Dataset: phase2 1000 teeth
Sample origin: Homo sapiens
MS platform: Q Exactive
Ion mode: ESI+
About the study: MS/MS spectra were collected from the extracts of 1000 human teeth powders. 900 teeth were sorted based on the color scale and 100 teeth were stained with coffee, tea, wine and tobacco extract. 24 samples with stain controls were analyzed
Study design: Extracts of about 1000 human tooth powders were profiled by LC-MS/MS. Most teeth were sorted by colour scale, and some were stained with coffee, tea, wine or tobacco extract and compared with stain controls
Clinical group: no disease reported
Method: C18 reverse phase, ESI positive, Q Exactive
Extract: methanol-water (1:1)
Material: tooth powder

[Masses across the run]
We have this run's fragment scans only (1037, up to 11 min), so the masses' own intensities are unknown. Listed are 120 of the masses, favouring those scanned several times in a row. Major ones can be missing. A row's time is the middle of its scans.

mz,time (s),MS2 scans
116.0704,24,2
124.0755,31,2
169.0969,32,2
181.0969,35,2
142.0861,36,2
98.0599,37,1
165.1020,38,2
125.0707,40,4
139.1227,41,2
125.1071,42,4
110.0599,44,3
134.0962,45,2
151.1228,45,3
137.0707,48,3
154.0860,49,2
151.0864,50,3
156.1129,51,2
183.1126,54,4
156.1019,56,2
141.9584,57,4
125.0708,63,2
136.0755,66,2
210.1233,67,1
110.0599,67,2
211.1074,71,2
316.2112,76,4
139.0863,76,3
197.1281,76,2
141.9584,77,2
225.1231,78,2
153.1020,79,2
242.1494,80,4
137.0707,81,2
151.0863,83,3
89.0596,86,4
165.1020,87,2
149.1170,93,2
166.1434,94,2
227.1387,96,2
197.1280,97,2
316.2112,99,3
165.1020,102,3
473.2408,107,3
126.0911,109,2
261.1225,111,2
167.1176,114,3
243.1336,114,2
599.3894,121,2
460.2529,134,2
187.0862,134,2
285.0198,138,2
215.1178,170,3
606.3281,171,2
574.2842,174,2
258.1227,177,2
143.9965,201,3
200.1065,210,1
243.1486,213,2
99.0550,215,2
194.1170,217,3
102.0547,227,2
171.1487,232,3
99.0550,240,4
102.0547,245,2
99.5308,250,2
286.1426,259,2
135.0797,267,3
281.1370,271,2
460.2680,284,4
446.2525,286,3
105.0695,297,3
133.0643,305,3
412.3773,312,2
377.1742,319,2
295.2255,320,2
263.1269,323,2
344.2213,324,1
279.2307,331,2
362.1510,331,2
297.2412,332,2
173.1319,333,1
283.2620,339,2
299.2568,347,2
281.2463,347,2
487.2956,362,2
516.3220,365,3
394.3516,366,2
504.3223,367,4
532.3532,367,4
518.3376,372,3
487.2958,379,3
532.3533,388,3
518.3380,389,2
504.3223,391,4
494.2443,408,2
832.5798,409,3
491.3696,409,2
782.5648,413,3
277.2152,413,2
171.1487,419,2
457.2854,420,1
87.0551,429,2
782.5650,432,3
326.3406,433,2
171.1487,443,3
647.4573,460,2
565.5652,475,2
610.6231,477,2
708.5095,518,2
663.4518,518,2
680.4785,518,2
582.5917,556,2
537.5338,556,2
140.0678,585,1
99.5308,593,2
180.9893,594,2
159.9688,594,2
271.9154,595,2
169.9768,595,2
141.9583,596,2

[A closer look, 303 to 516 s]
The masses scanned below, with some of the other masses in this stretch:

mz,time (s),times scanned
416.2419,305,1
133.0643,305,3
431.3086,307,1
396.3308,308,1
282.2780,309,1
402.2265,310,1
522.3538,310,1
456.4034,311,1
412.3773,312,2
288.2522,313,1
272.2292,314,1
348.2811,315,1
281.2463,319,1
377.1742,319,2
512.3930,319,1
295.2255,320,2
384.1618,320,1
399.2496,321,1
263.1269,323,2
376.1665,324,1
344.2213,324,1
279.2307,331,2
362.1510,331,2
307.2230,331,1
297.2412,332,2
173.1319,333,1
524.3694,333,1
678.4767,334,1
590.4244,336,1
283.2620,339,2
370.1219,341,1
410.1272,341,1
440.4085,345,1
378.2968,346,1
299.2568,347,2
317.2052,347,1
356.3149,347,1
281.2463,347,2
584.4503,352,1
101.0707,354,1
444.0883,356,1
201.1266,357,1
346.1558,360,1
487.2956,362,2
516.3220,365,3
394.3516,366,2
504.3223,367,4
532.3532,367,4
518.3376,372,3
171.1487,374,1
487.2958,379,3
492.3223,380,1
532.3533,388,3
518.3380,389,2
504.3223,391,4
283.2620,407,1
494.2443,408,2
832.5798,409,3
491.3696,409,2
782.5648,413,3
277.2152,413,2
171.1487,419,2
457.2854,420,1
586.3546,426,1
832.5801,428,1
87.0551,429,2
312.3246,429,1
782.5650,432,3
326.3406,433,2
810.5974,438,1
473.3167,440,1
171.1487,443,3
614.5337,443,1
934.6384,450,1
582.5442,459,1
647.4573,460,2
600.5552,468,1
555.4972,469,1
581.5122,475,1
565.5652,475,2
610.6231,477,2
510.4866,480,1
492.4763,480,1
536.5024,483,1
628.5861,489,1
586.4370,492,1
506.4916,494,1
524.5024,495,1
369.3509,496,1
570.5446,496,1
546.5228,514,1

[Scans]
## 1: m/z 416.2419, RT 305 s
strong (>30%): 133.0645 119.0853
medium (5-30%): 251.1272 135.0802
The ion is C24H34NO5+.
Assigned peaks: 119.0853 C9H11+; 133.0645 C9H9O+; 135.0802 C9H11O+; 251.1272 C14H19O4+

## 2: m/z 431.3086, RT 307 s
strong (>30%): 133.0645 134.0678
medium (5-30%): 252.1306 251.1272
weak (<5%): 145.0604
Ion C22H43N2O6+, likely [M+H]+ of C22H42N2O6; structure open. Likely class: Carboxylic acids and derivatives.
Structure candidates for C22H42N2O6 [M+H]+, most likely first: N-3-hydroxy-13-methyl-hexadecanoyl glycyl-serine, CC(C)CCCCCCCCCCCC(O)CC(=O)NCC(=O)NC(CO)C(=O)O: 18%; CCCCCCCCCCCCCCC(O)CC(=O)NCC(=O)NC(CO)C(=O)O (in silico): 6%; something else: 76%
Assigned peaks: 133.0645 C9H9O+; 145.0604 C5H9N2O3+

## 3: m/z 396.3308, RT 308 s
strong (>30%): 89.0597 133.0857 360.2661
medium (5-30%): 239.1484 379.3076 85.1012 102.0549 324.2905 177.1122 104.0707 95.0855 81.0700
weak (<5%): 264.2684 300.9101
Ion C20H46NO6+, likely [M+NH4]+ of C20H42O6; structure open. Likely class: Organooxygen compounds.
Structure candidates for C20H42O6 [M+NH4]+, most likely first: 2-[2-[2-[2-(2-decoxyethoxy)ethoxy]ethoxy]ethoxy]ethanol, CCCCCCCCCCOCCOCCOCCOCCOCCO: 45%; CCCCCCC(C)CCOCCOCCOCCOCCOCCO: 7%; CCC(C)CCCCCCOCCOCCOCCOCCOCCO: 6%; CC(C)CCCC(C)CCOCCOCCOCCOCCOCCO: 5%; CC(C)CCCCCCCOCCOCCOCCOCCOCCO: 3%; something else: 34%
Assigned peaks: 81.0700 C6H9+; 85.1012 C6H13+; 89.0597 C4H9O2+; 95.0855 C7H11+; 133.0857 C6H13O3+; 177.1122 C8H17O4+; 239.1484 C10H23O6+; 264.2684 C18H34N+; 324.2905 C20H38NO2+

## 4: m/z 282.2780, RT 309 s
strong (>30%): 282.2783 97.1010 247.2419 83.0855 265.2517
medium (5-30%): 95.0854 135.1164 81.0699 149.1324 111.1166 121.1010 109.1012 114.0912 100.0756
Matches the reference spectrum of FA 18:1 amide: C18H35NO, ion [M+H]+. The chain is known only by its carbons and double bonds. Class: fatty acid amide.
Assigned peaks: 81.0699 C6H9+; 83.0855 C6H11+; 95.0854 C7H11+; 97.1010 C7H13+; 100.0756 C5H10NO+; 109.1012 C8H13+; 111.1166 C8H15+; 114.0912 C6H12NO+; 121.1010 C9H13+; 135.1164 C10H15+; 149.1324 C11H17+; 247.2419 C18H31+; 265.2517 C18H33O+; 282.2783 C18H36NO+ precursor

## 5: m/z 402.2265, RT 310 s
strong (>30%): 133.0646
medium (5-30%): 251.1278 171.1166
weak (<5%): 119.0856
Best ion formula, uncertain: C23H32NO5+.
Assigned peaks: 119.0856 C9H11+; 133.0646 C9H9O+; 171.1166 C13H15+; 251.1278 C14H19O4+

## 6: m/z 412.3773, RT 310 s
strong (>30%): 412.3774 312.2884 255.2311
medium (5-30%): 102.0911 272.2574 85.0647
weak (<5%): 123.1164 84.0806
Ion C25H50NO3+, likely [M+H]+ of C25H49NO3; structure open. Likely class: Fatty Acyls.
Structure candidates for C25H49NO3 [M+H]+, most likely first: CCCCCCCCCCCCCC(=O)OCCN1C(C)(C)CC(O)CC1(C)C (in silico): 18%; something else: 82%
Assigned peaks: 84.0806 C5H10N+; 85.0647 C5H9O+; 102.0911 C5H12NO+; 123.1164 C9H15+; 255.2311 C16H31O2+; 272.2574 C16H34NO2+; 312.2884 C19H38NO2+; 412.3774 C25H50NO3+ precursor

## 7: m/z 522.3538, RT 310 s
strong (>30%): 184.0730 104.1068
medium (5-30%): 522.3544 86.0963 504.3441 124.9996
LPC 18:1, C26H52NO7P, [M+H]+; lysophosphatidylcholine by its class-specific fragments.
Assigned peaks: 86.0963 C5H12N+; 104.1068 C5H14NO+; 124.9996 C2H6O4P+; 184.0730 C5H15NO4P+; 504.3441 C26H51NO6P+; 522.3544 C26H53NO7P+ precursor

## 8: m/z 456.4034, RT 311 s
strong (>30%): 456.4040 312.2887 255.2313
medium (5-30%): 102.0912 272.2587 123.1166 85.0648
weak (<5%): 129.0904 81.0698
The ion is C27H54NO4+. Likely class: Fatty Acyls.
Assigned peaks: 81.0698 C6H9+; 85.0648 C5H9O+; 102.0912 C5H12NO+; 123.1166 C9H15+; 129.0904 C7H13O2+; 255.2313 C16H31O2+; 272.2587 C16H34NO2+; 312.2887 C19H38NO2+; 456.4040 C27H54NO4+ precursor

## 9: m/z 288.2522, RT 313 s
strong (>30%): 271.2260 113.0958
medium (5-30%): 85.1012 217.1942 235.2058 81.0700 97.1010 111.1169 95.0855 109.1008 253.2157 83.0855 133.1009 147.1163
The ion is C16H34NO3+. Likely class: Fatty Acyls.
Assigned peaks: 81.0700 C6H9+; 83.0855 C6H11+; 85.1012 C6H13+; 95.0855 C7H11+; 97.1010 C7H13+; 109.1008 C8H13+; 111.1169 C8H15+; 113.0958 C7H13O+; 133.1009 C10H13+; 147.1163 C11H15+; 217.1942 C16H25+; 235.2058 C16H27O+; 253.2157 C16H29O2+; 271.2260 C16H31O3+

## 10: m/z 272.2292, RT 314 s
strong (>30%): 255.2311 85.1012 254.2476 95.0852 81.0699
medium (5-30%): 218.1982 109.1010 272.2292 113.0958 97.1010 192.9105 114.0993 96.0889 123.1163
Best ion formula, uncertain: C16H31O3+. What was isolated is the M+1 isotope of that ion.

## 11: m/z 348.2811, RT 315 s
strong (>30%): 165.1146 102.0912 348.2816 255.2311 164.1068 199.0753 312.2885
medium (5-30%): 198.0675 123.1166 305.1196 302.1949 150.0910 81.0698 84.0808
By mass alone: 123.1166 C9H15+, 102.0912 C5H12NO+, 84.0808 C5H10N+, 81.0698 C6H9+.

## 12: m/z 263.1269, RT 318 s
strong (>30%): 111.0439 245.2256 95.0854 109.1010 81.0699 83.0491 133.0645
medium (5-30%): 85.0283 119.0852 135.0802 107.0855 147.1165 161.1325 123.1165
The ion is C15H19O4+.
Assigned peaks: 81.0699 C6H9+; 83.0491 C5H7O+; 85.0283 C4H5O2+; 95.0854 C7H11+; 107.0855 C8H11+; 109.1010 C8H13+; 111.0439 C6H7O2+; 119.0852 C9H11+; 123.1165 C9H15+; 133.0645 C9H9O+; 135.0802 C9H11O+; 147.1165 C11H15+; 161.1325 C12H17+

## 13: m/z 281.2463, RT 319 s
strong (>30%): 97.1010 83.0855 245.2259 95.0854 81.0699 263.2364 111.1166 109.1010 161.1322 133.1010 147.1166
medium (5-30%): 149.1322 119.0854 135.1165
The ion is C18H33O2+. Likely class: Fatty Acyls.
Assigned peaks: 81.0699 C6H9+; 83.0855 C6H11+; 95.0854 C7H11+; 97.1010 C7H13+; 109.1010 C8H13+; 111.1166 C8H15+; 119.0854 C9H11+; 133.1010 C10H13+; 135.1165 C10H15+; 147.1166 C11H15+; 149.1322 C11H17+; 245.2259 C18H29+; 263.2364 C18H31O+

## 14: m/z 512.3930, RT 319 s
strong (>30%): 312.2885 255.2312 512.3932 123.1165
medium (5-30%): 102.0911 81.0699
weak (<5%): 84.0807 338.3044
Best ion formula, uncertain: C29H54NO6+.
Assigned peaks: 81.0699 C6H9+; 84.0807 C5H10N+; 102.0911 C5H12NO+; 123.1165 C9H15+; 255.2312 C16H31O2+; 312.2885 C19H38NO2+; 338.3044 C21H40NO2+; 512.3932 C29H54NO6+ precursor

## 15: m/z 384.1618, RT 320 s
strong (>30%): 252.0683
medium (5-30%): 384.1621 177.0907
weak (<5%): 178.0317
Ion C22H26NO3S+, likely [M+H]+ of C22H25NO3S; structure open.
Assigned peaks: 177.0907 C11H13O2+; 178.0317 C9H8NOS+; 252.0683 C12H14NO3S+; 384.1621 C22H26NO3S+ precursor

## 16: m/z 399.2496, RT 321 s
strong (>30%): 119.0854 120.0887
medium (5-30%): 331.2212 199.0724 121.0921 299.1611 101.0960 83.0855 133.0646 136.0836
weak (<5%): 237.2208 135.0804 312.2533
[M+H]+ of C18H39O7P: Tri(butoxyethyl)phosphate, CCCCOCCOP(=O)(OCCOCCCC)OCCOCCCC.
Structure candidates for C18H39O7P [M+H]+, most likely first: Tri(butoxyethyl)phosphate, CCCCOCCOP(=O)(OCCOCCCC)OCCOCCCC: 90%; something else: 10%
Assigned peaks: 83.0855 C6H11+; 101.0960 C6H13O+; 119.0854 C9H11+; 133.0646 C9H9O+; 135.0804 C9H11O+; 199.0724 C6H16O5P+; 237.2208 C16H29O+; 299.1611 C12H28O6P+

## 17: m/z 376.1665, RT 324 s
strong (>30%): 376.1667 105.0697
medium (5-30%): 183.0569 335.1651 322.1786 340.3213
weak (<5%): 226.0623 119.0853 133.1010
The ion is C21H27ClNO3+.
Assigned peaks: 105.0697 C8H9+; 119.0853 C9H11+; 133.1010 C10H13+; 183.0569 C10H12ClO+; 226.0623 C11H13ClNO2+; 322.1786 C21H24NO2+; 376.1667 C21H27ClNO3+ precursor

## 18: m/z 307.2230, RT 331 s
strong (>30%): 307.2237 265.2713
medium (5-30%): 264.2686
The ion is C17H32NaO3+. Another ion of the same compound would help confirm this.

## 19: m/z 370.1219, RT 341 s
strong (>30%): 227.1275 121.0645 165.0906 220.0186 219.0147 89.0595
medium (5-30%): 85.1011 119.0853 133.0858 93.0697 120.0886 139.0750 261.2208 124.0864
Ion C16H21FN3O4S+; neutral C16H20FN3O4S, RDBE 8; structure open.
Assigned peaks: 85.1011 C6H13+; 93.0697 C7H9+; 119.0853 C9H11+; 121.0645 C8H9O+; 124.0864 C6H10N3+; 139.0750 C8H11O2+; 165.0906 C10H13O2+; 219.0147 C11H6FNOS+•; 220.0186 C6H7FN3O3S+; 227.1275 C12H19O4+

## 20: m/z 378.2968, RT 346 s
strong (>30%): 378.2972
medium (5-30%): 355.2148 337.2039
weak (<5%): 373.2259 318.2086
The ion is C21H41NNaO3+. Another ion of the same compound would help confirm this.

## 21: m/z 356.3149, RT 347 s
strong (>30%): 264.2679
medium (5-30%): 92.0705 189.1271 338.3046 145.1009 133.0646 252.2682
A weak lead: Cer 21:1;O2, C21H41NO3, [M+H]+.
Assigned peaks: 92.0705 C3H10NO2+; 133.0646 C9H9O+; 145.1009 C11H13+; 189.1271 C13H17O+; 252.2682 C17H34N+; 264.2679 C18H34N+; 338.3046 C21H40NO2+

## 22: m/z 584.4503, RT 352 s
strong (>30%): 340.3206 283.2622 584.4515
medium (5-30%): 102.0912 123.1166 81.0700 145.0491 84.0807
The ion is C33H62NO7+.
Assigned peaks: 81.0700 C6H9+; 84.0807 C5H10N+; 102.0912 C5H12NO+; 123.1166 C9H15+; 145.0491 C6H9O4+; 283.2622 C18H35O2+; 340.3206 C21H42NO2+; 584.4515 C33H62NO7+ precursor

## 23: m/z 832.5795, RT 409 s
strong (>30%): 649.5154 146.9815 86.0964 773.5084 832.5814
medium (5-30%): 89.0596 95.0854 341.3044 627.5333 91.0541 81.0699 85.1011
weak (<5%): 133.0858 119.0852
Ion C46H84NNaO8P+, likely [M+Na]+ of C46H84NO8P; structure open. Likely class: Glycerophospholipids.
Assigned peaks: 81.0699 C6H9+; 85.1011 C6H13+; 86.0964 C5H12N+; 91.0541 C7H7+; 95.0854 C7H11+; 119.0852 C9H11+; 146.9815 C2H5NaO4P+; 341.3044 C21H41O3+; 773.5084 C43H75NaO8P+; 832.5814 C46H84NNaO8P+ precursor

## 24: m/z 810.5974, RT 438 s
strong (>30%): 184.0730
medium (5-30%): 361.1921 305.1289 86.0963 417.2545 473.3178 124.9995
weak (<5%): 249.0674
[M+H]+ of PC 38:4, C46H84NO8P (rule-based lipid annotation). Sum composition; the individual chains are not resolved.
Assigned peaks: 86.0963 C5H12N+; 124.9995 C2H6O4P+; 184.0730 C5H15NO4P+; 249.0674 C13H14O3P+; 305.1289 C17H22O3P+; 361.1921 C21H30O3P+; 417.2545 C25H38O3P+

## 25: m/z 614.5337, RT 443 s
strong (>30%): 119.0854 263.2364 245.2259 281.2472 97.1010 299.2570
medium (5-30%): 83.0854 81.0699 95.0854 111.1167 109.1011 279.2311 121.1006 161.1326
Best ion formula, uncertain: C36H72NO6+. Another ion of the same compound would help confirm this.
Assigned peaks: 81.0699 C6H9+; 83.0854 C6H11+; 95.0854 C7H11+; 97.1010 C7H13+; 109.1011 C8H13+; 111.1167 C8H15+; 119.0854 C9H11+; 121.1006 C9H13+; 161.1326 C12H17+; 245.2259 C18H29+; 263.2364 C18H31O+; 279.2311 C18H31O2+; 281.2472 C18H33O2+; 299.2570 C18H35O3+

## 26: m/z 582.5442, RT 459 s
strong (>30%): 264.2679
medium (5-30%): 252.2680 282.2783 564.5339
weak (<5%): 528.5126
Lipid Cer 36:1;O3 (C36H71NO4, [M+H]+); chains and positions are not fixed.
Assigned peaks: 252.2680 C17H34N+; 264.2679 C18H34N+; 282.2783 C18H36NO+; 528.5126 C36H66NO+; 564.5339 C36H70NO3+

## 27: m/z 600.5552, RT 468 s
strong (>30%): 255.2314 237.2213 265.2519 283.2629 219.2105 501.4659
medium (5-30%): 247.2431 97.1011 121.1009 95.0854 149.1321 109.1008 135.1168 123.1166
Ion C36H74NO5+, likely [M+NH4]+ of C36H70O5; structure open. Likely class: Fatty Acyls.
Structure candidates for C36H70O5 [M+NH4]+, most likely first: 12-(12-hydroxyoctadecanoyloxy)octadecanoic acid, CCCCCCC(O)CCCCCCCCCCC(=O)OC(CCCCCC)CCCCCCCCCCC(=O)O: 6%; 12-(7-hydroxyoctadecanoyloxy)octadecanoic acid, CCCCCCCCCCCC(O)CCCCCC(=O)OC(CCCCCC)CCCCCCCCCCC(=O)O: 5%; something else: 89%
Assigned peaks: 95.0854 C7H11+; 97.1011 C7H13+; 109.1008 C8H13+; 121.1009 C9H13+; 123.1166 C9H15+; 135.1168 C10H15+; 149.1321 C11H17+; 219.2105 C16H27+; 237.2213 C16H29O+; 255.2314 C16H31O2+; 265.2519 C18H33O+; 283.2629 C18H35O2+; 501.4659 C34H61O2+

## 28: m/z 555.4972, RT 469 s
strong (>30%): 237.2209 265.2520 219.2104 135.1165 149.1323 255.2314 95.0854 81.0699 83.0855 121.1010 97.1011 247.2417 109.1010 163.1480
Ion C34H67O5+, likely [M+H]+ of C34H66O5; structure open.
Assigned peaks: 81.0699 C6H9+; 83.0855 C6H11+; 95.0854 C7H11+; 97.1011 C7H13+; 109.1010 C8H13+; 121.1010 C9H13+; 135.1165 C10H15+; 149.1323 C11H17+; 163.1480 C12H19+; 219.2104 C16H27+; 237.2209 C16H29O+; 247.2417 C18H31+; 255.2314 C16H31O2+; 265.2520 C18H33O+

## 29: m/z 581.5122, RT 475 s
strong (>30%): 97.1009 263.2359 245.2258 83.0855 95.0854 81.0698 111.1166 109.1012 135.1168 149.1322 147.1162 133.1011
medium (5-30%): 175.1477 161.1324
Best ion formula, uncertain: C36H69O5+.
Assigned peaks: 81.0698 C6H9+; 83.0855 C6H11+; 95.0854 C7H11+; 97.1009 C7H13+; 109.1012 C8H13+; 111.1166 C8H15+; 133.1011 C10H13+; 135.1168 C10H15+; 147.1162 C11H15+; 149.1322 C11H17+; 161.1324 C12H17+; 175.1477 C13H19+; 245.2258 C18H29+; 263.2359 C18H31O+

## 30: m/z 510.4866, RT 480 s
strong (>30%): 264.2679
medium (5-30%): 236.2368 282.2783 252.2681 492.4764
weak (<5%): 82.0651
Fragments are those of a ceramide. Mass fits Cer 18:1;O2/14:0, C32H63NO3, as [M+H]+.
Assigned peaks: 82.0651 C5H8N+; 236.2368 C16H30N+; 252.2681 C17H34N+; 264.2679 C18H34N+; 282.2783 C18H36NO+; 492.4764 C32H62NO2+

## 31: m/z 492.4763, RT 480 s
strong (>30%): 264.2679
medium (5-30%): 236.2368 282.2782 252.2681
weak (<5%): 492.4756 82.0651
Comes out with scan 30, and the two masses fit one molecule, C32H63NO3, as [M+H]+ there and [M+H-H2O]+ here. Lipid: Cer 18:1;O2/14:0 (C32H63NO3, [M+H-H2O]+). Double-bond positions are not determined.
Assigned peaks: 82.0651 C5H8N+; 236.2368 C16H30N+; 252.2681 C17H34N+; 264.2679 C18H34N+; 282.2782 C18H36NO+; 492.4756 C32H62NO2+ precursor

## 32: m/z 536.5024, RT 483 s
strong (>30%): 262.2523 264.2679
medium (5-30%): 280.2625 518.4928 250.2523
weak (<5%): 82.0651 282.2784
Lipid: Cer 34:2;O2 (C34H65NO3, [M+H]+).
Assigned peaks: 82.0651 C5H8N+; 250.2523 C17H32N+; 262.2523 C18H32N+; 264.2679 C18H34N+; 280.2625 C18H34NO+; 282.2784 C18H36NO+; 518.4928 C34H64NO2+

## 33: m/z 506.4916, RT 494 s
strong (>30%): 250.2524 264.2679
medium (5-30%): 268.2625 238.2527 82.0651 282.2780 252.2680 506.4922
Lipid: Cer 33:1;O2 (C33H65NO3, [M+H-H2O]+).
Assigned peaks: 82.0651 C5H8N+; 238.2527 C16H32N+; 250.2524 C17H32N+; 252.2680 C17H34N+; 264.2679 C18H34N+; 268.2625 C17H34NO+; 282.2780 C18H36NO+; 506.4922 C33H64NO2+ precursor

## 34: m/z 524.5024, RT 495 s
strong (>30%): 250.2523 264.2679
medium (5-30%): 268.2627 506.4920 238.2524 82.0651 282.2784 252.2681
Elutes with scan 33, and together they fit one molecule, C33H65NO3, as [M+H-H2O]+ there and [M+H]+ here. Cer 33:1;O2, C33H65NO3, [M+H]+; ceramide by its class-specific fragments. Only the total of carbons and double bonds is known.
Assigned peaks: 82.0651 C5H8N+; 238.2524 C16H32N+; 250.2523 C17H32N+; 252.2681 C17H34N+; 264.2679 C18H34N+; 268.2627 C17H34NO+; 282.2784 C18H36NO+; 506.4920 C33H64NO2+

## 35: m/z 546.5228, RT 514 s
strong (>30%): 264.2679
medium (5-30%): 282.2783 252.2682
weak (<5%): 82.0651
Level 3: Cer 18:1;O2/18:1 | C36H69NO3 | [M+H-H2O]+.
Assigned peaks: 82.0651 C5H8N+; 252.2682 C17H34N+; 264.2679 C18H34N+; 282.2783 C18H36NO+

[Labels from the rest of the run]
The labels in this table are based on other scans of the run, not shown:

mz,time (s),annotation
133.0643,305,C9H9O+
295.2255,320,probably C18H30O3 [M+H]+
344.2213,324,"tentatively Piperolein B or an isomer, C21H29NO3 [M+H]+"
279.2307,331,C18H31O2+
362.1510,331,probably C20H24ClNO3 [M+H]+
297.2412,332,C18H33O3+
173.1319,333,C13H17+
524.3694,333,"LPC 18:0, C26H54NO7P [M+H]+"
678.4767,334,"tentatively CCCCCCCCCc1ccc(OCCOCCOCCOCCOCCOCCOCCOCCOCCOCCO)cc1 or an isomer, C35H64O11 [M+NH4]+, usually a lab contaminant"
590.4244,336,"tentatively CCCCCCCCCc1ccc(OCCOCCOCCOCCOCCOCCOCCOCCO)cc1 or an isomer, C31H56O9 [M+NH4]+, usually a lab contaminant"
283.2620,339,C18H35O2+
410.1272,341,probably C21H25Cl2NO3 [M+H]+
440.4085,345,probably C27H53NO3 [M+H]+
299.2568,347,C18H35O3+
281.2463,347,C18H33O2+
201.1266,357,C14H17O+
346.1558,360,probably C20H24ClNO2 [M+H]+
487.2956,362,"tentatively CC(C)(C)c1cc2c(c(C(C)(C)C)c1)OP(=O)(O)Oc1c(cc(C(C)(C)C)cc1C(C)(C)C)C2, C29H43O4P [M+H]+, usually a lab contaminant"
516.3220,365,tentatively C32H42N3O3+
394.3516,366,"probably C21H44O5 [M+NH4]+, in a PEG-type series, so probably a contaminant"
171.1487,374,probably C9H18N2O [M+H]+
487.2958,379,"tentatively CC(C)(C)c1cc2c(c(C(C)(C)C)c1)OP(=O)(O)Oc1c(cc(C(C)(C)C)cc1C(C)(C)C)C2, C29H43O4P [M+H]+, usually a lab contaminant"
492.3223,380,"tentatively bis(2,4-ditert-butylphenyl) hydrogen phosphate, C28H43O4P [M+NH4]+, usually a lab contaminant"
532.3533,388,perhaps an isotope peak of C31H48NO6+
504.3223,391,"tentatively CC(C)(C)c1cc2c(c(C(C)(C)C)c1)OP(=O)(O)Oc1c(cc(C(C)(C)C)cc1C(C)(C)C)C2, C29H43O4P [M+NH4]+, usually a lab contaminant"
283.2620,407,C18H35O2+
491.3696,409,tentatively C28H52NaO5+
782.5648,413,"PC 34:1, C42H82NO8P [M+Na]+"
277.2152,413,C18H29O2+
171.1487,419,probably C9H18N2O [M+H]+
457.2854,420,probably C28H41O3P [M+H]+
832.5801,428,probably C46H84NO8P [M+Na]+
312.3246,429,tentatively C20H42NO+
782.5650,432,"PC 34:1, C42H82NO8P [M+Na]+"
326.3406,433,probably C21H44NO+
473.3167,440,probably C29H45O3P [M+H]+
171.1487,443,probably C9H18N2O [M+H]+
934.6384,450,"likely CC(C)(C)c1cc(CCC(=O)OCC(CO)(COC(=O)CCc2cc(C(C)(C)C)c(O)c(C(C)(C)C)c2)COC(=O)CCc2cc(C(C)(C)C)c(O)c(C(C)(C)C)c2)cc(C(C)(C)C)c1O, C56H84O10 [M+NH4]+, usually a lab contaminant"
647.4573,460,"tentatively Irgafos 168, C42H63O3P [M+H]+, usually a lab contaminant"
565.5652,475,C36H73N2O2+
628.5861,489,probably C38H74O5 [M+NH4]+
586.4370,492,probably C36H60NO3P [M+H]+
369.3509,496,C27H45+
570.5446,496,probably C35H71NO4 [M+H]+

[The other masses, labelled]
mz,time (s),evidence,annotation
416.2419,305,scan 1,C24H34NO5+
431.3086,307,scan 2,probably C22H42N2O6 [M+H]+
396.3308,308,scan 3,probably C20H42O6 [M+NH4]+
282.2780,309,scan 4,"putatively FA 18:1 amide, C18H35NO [M+H]+, usually a lab contaminant"
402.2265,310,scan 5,tentatively C23H32NO5+
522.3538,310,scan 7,"LPC 18:1, C26H52NO7P [M+H]+"
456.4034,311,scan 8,C27H54NO4+
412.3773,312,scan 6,probably C25H49NO3 [M+H]+
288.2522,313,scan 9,C16H34NO3+
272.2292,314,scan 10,perhaps an isotope peak of C16H31O3+
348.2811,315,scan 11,unknown
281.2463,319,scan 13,C18H33O2+
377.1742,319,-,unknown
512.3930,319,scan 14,tentatively C29H54NO6+
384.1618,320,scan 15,probably C22H25NO3S [M+H]+
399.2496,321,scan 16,"Tri(butoxyethyl)phosphate, C18H39O7P [M+H]+, usually a lab contaminant"
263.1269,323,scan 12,C15H19O4+
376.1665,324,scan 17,C21H27ClNO3+
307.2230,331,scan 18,probably C17H32NaO3+
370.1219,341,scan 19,C16H21FN3O4S+
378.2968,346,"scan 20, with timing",probably [M+Na]+ of the molecule that gives 356.3149 (tentatively Cer 21:1;O2)
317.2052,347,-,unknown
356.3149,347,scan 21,"tentatively Cer 21:1;O2, C21H41NO3 [M+H]+"
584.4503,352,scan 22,C33H62NO7+
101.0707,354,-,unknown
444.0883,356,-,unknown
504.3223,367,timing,"probably [M+NH4]+ of the molecule that gives 487.2956 (C29H43O4P), usually a lab contaminant"
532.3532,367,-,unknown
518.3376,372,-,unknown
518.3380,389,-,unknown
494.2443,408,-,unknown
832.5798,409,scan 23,probably C46H84NO8P [M+Na]+
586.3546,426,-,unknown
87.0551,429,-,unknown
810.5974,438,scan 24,"PC 38:4, C46H84NO8P [M+H]+"
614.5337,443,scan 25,tentatively C36H72NO6+
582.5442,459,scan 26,"Cer 36:1;O3, C36H71NO4 [M+H]+"
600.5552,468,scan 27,probably C36H70O5 [M+NH4]+
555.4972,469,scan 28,probably C34H66O5 [M+H]+
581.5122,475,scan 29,tentatively C36H69O5+
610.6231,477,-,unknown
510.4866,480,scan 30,"Cer 18:1;O2/14:0, C32H63NO3 [M+H]+"
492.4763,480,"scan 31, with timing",probably [M+H-H2O]+ of the molecule that gives 510.4866 (Cer 18:1;O2/14:0)
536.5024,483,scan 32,"Cer 34:2;O2, C34H65NO3 [M+H]+"
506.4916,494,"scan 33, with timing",probably [M+H-H2O]+ of the molecule that gives 524.5024 (Cer 33:1;O2)
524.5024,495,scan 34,"Cer 33:1;O2, C33H65NO3 [M+H]+"
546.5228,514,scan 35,"Cer 18:1;O2/18:1, C36H69NO3 [M+H-H2O]+"

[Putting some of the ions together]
- At 347 s, 2 masses probably come from one molecule, tentatively Cer 21:1;O2 (C21H41NO3): 356.3149 [M+H]+ and 378.2968 [M+Na]+.
- At 362 s, 2 masses probably come from one molecule, tentatively CC(C)(C)c1cc2c(c(C(C)(C)C)c1)OP(=O)(O)Oc1c(cc(C(C)(C)C)cc1C(C)(C)C)C2 (C29H43O4P), usually a lab contaminant: 487.2956 [M+H]+ and 504.3223 [M+NH4]+.
- At 480 s, 2 masses probably come from one molecule, Cer 18:1;O2/14:0 (C32H63NO3): 510.4866 [M+H]+ and 492.4763 [M+H-H2O]+.
- At 495 s, 2 masses probably come from one molecule, Cer 33:1;O2 (C33H65NO3): 524.5024 [M+H]+ and 506.4916 [M+H-H2O]+.